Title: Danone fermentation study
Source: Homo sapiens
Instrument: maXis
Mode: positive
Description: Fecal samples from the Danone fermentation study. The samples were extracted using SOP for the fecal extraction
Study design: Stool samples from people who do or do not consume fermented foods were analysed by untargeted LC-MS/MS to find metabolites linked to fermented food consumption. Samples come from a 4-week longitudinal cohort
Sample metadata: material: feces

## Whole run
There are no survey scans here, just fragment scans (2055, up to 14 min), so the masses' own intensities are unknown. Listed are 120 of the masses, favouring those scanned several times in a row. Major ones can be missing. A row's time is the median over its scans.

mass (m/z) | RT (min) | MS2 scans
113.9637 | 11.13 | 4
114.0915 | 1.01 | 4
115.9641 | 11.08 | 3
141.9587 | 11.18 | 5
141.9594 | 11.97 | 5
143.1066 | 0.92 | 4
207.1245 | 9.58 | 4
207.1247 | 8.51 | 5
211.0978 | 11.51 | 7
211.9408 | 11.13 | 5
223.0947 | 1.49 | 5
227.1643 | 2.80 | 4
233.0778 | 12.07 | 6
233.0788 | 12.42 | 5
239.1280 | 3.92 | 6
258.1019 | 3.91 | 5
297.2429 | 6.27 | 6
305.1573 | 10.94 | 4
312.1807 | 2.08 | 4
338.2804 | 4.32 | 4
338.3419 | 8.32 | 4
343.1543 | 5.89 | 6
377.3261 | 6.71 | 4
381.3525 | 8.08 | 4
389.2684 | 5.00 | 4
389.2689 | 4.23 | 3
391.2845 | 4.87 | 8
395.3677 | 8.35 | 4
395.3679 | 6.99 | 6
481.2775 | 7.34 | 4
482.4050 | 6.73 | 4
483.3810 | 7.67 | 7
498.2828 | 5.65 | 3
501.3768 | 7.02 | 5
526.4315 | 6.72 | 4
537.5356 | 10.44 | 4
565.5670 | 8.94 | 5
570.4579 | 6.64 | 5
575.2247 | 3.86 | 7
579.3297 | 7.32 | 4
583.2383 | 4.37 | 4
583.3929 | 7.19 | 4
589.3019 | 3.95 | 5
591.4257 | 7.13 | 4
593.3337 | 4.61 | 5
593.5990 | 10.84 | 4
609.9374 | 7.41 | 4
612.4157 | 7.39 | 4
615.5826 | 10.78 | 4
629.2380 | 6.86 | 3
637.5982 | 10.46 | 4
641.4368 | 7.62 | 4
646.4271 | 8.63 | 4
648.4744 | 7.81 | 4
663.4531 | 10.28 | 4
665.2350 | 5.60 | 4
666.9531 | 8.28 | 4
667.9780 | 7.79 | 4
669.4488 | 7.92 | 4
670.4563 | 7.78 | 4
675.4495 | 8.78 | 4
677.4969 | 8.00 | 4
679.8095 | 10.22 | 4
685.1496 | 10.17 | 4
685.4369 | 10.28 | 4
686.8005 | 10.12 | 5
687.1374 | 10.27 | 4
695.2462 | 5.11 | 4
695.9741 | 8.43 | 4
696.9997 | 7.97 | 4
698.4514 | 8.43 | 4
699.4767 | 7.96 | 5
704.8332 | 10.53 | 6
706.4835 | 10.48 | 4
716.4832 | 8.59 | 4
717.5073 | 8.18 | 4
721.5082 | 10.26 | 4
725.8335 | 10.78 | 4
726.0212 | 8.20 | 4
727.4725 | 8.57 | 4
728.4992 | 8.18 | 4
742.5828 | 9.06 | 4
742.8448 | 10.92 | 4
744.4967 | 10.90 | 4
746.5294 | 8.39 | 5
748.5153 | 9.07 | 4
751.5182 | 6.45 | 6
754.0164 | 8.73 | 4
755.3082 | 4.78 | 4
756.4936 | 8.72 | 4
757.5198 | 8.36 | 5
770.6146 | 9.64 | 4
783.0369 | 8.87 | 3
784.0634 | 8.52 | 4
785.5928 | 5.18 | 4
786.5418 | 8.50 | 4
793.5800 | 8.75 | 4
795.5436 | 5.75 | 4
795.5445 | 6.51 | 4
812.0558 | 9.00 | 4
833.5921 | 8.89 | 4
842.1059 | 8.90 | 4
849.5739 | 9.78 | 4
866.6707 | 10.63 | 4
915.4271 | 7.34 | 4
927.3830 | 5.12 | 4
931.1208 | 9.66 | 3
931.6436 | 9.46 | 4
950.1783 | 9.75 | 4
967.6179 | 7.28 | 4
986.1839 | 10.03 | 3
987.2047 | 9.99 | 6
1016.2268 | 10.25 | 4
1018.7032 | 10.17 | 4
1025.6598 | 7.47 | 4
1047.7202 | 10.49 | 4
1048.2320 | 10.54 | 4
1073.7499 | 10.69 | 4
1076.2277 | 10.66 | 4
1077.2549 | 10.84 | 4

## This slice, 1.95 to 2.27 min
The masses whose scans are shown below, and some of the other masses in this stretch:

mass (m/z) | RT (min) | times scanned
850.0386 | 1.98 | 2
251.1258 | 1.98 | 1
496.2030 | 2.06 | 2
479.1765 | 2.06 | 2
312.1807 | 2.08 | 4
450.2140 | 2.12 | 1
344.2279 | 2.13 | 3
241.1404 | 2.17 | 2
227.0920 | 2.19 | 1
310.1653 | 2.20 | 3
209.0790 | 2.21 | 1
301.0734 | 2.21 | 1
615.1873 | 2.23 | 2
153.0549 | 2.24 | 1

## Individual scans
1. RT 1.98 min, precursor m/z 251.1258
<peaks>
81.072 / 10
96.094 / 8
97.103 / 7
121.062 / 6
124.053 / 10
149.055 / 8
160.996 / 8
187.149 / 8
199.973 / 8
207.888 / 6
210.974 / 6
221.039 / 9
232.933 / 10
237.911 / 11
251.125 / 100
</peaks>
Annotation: Tentative composition C12H20NaO4+. A better scan would help confirm this.

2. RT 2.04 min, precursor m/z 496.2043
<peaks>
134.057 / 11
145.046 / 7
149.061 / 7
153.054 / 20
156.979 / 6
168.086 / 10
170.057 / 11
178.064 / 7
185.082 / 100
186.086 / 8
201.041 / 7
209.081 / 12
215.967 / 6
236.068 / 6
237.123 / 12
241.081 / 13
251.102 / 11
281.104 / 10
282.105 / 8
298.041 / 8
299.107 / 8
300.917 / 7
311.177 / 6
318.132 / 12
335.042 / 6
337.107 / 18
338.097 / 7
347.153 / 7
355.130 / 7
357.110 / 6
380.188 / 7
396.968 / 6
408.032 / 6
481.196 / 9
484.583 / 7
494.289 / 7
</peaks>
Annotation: The ion is C20H34NO13+. A better scan would help confirm this.

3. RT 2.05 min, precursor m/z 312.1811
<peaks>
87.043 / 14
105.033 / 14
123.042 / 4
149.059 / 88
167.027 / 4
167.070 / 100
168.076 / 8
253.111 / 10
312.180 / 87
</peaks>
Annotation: Tentative composition C16H26NO5+. A better scan would help confirm this.
Annotated peaks: 105.033 C7H5O+ | 167.070 C9H11O3+ | 312.180 precursor

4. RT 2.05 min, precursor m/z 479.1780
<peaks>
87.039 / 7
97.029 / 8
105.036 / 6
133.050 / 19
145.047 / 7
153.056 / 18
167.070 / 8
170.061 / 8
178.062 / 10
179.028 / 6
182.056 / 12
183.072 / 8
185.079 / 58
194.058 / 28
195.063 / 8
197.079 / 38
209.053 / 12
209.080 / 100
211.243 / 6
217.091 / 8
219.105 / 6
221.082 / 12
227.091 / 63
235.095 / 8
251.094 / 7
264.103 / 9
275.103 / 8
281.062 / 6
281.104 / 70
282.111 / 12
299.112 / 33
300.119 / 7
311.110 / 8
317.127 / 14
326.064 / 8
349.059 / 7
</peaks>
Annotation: The ion is C20H31O13+. A better scan would help confirm this.

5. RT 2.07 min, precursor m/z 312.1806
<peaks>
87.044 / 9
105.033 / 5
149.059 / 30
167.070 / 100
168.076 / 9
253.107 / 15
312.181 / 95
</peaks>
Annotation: Likely formula C16H26NO5 ([M]+, ion C16H26NO5+).
Annotated peaks: 87.044 C4H7O2+ | 105.033 C7H5O+ | 149.059 C9H9O2+ | 167.070 C9H11O3+ | 253.107 C13H17O5+ loss of C3H9N | 312.181 precursor
Chance of each structure for C16H26NO5 [M]+: 0.16 COc1cc(CCC(=O)OCC[N+](C)(C)C)cc(OC)c1O (in silico) | 0.84 not listed

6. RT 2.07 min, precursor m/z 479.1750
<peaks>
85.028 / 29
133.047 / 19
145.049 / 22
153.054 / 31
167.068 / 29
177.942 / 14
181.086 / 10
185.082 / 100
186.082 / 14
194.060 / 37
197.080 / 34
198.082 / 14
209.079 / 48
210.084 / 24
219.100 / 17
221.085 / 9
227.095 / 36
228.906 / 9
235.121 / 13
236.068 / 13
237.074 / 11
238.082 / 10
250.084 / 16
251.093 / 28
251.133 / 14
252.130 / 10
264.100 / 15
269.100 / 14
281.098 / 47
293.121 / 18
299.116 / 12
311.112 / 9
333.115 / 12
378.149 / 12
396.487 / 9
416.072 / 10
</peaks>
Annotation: Tentatively Kelampayoside A, COc1cc(OC2OC(COC3OCC(O)(CO)C3O)C(O)C(O)C2O)cc(OC)c1OC or a related isomer (C20H30O13, [M+H]+).

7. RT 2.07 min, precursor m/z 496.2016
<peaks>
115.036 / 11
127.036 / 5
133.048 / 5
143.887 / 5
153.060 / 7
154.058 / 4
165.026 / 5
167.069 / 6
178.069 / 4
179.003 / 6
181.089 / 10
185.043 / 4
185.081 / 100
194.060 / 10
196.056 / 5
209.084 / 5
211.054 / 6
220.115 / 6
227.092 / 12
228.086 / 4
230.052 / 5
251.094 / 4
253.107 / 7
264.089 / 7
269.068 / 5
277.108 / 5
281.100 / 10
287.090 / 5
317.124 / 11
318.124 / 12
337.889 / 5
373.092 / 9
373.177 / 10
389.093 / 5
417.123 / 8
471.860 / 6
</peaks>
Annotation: Appears at about the same time as scan 6, and the two masses fit one molecule, C20H30O13, as [M+H]+ there and [M+NH4]+ here. Going by this scan only: Tentatively COc1cc(OC2OC(COC3OCC(O)C(O)C3O)C(O)C(O)C2O)cc(OC)c1OC or a related isomer (C20H30O13, [M+NH4]+).
Annotated peaks: 185.081 C9H13O4+ | 194.060 C13H8NO+ | 227.092 C11H15O5+ | 228.086 C10H14NO5+ | 230.052 C5H12NO9+ | 253.107 C13H17O5+ | 269.068 C12H13O7+ | 317.124 C14H21O8+

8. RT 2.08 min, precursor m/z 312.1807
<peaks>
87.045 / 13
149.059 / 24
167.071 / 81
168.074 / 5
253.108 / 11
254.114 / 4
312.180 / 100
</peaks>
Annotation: Likely formula C16H26NO5 ([M]+, ion C16H26NO5+).
Annotated peaks: 87.045 C4H7O2+ | 149.059 C9H9O2+ | 167.071 C9H11O3+ | 253.108 C13H17O5+ loss of C3H9N | 312.180 precursor
Chance of each structure for C16H26NO5 [M]+: 0.16 COc1cc(CCC(=O)OCC[N+](C)(C)C)cc(OC)c1O (in silico) | 0.84 not listed

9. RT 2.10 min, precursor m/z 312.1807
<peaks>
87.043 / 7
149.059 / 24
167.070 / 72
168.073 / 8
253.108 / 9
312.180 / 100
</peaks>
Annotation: Tentative composition C16H26NO5+. A better scan would help confirm this.
Annotated peaks: 87.043 C4H7O2+ | 167.070 C9H11O3+ | 253.108 C13H17O5+ loss of C3H9N | 312.180 precursor

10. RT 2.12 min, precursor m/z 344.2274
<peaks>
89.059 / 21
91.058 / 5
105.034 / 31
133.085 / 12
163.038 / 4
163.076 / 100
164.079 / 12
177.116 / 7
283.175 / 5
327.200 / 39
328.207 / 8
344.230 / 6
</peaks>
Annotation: Likely heptaethylene glycol, OCCOCCOCCOCCOCCOCCOCCO (C14H30O8, [M+NH4]+). Likely class: Organooxygen compounds.
Annotated peaks: 89.059 C4H9O2+ | 105.034 C7H5O+ | 163.076 C10H11O2+ | 283.175 C12H27O7+ loss of C2H7NO | 327.200 C14H31O8+ loss of NH3 | 344.230 precursor
Chance of each structure for C14H30O8 [M+NH4]+: 0.85 heptaethylene glycol, OCCOCCOCCOCCOCCOCCOCCO | 0.15 not listed

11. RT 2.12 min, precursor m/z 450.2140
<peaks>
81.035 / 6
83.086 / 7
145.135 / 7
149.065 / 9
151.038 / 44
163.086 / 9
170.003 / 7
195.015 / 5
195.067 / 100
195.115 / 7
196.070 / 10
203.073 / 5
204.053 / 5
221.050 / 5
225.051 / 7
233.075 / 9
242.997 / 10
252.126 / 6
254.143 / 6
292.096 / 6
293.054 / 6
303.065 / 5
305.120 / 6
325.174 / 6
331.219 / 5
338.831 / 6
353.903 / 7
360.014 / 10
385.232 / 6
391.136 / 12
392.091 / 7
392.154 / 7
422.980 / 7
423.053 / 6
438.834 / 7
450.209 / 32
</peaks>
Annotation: Tentative composition C24H28N5O4+.
Annotated peaks: 83.086 C6H11+ | 151.038 C6H5N3O2+• | 163.086 C9H11N2O+ | 303.065 C19H11O4+ | 331.219 C23H27N2+ | 450.209 precursor

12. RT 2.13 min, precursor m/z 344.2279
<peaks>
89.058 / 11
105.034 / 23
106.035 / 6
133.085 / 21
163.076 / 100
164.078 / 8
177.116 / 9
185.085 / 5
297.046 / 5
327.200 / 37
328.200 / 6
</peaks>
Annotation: [M+NH4]+ of C14H30O8; best candidate, uncertain: heptaethylene glycol, OCCOCCOCCOCCOCCOCCOCCO. A better scan would help confirm this.
Annotated peaks: 105.034 C7H5O+ | 163.076 C10H11O2+
Chance of each structure for C14H30O8 [M+NH4]+: 0.52 heptaethylene glycol, OCCOCCOCCOCCOCCOCCOCCO | 0.48 not listed

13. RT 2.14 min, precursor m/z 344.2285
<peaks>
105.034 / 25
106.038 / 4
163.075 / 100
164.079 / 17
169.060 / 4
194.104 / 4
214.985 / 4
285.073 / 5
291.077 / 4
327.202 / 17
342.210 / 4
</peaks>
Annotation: Likely heptaethylene glycol, OCCOCCOCCOCCOCCOCCOCCO (C14H30O8, [M+NH4]+). Likely class: Organooxygen compounds. A better scan would help confirm this.
Annotated peaks: 105.034 C7H5O+ | 163.075 C10H11O2+ | 327.202 C14H31O8+ loss of NH3
Chance of each structure for C14H30O8 [M+NH4]+: 0.82 heptaethylene glycol, OCCOCCOCCOCCOCCOCCOCCO | 0.18 not listed

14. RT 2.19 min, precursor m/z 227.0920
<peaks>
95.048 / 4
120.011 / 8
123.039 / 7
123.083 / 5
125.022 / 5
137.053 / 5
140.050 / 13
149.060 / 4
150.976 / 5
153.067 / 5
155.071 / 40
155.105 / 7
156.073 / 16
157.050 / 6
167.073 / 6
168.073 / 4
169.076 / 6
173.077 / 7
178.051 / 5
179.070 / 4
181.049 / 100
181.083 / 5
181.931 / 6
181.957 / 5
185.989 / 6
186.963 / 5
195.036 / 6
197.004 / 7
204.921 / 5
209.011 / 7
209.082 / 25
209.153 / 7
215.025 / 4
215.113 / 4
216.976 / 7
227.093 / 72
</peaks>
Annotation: Likely formula C11H14O5 ([M+H]+, ion C11H15O5+).
Annotated peaks: 149.060 C9H9O2+ loss of C2H6O3 | 155.071 C8H11O3+ loss of C3H4O2 | 157.050 C7H9O4+ loss of C4H6O | 179.070 C10H11O3+ loss of CH4O2 | 181.049 C9H9O4+ loss of C2H6O | 209.082 C11H13O4+ loss of H2O | 227.093 precursor
Chance of each structure for C11H14O5 [M+H]+: 0.32 COc1cc(C(=O)CCO)cc(OC)c1O | 0.68 not listed

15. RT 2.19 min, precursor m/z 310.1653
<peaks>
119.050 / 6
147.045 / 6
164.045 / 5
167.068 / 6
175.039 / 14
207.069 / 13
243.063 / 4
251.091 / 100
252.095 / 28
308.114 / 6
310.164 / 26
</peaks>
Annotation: The ion is C16H24NO5+. A better scan would help confirm this.
Annotated peaks: 119.050 C8H7O+ | 147.045 C9H7O2+ | 251.091 C13H15O5+ loss of C3H9N | 310.164 precursor

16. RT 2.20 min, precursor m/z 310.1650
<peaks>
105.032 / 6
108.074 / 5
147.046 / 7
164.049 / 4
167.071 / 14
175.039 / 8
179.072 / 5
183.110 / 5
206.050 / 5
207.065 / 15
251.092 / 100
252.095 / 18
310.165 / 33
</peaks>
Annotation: The ion is C16H24NO5+. Likely class: Cinnamic acids and derivatives. A better scan would help confirm this.
Annotated peaks: 167.071 C9H11O3+ | 207.065 C11H11O4+ | 251.092 C13H15O5+ loss of C3H9N | 310.165 precursor

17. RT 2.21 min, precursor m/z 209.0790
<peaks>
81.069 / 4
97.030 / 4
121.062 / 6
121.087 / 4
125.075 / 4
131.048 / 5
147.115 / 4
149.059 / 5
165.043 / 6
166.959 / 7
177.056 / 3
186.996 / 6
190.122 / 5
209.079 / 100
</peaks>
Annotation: Tentative composition C9H14NaO4+. A better scan would help confirm this.

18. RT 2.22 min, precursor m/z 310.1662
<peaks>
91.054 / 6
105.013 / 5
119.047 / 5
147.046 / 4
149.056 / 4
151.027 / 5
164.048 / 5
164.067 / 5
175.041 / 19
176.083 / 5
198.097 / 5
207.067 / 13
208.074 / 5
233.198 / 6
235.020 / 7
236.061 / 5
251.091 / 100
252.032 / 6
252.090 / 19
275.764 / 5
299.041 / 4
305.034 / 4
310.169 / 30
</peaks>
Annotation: Tentative composition C16H24NO5+. A better scan would help confirm this.
Annotated peaks: 91.054 C7H7+ | 251.091 C13H15O5+ loss of C3H9N

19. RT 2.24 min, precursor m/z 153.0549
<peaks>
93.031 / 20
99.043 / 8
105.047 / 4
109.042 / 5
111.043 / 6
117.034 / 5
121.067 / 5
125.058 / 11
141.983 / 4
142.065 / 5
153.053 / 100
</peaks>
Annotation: Losses from the precursor: 2 H2O to 117.034.

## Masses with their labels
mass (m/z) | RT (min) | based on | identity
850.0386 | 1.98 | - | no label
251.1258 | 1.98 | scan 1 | tentatively C12H20NaO4+
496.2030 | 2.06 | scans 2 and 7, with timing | tentatively COc1cc(OC2OC(COC3OCC(O)C(O)C3O)C(O)C(O)C2O)cc(OC)c1OC or an isomer, C20H30O13 [M+NH4]+, though it may just be [M+NH4]+ of the molecule that gives 479.1765 (tentatively Kelampayoside A or an isomer)
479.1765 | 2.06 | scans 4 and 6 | tentatively Kelampayoside A or an isomer, C20H30O13 [M+H]+
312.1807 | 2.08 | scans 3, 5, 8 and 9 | probably C16H26NO5 [M]+
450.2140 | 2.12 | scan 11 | tentatively C24H28N5O4+
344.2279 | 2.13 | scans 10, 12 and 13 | likely heptaethylene glycol, C14H30O8 [M+NH4]+, usually a lab contaminant
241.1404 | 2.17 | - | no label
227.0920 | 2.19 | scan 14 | probably C11H14O5 [M+H]+
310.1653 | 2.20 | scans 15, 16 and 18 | probably C16H24NO5+
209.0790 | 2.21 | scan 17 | tentatively C9H14NaO4+
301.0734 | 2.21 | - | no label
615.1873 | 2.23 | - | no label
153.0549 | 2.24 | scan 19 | no label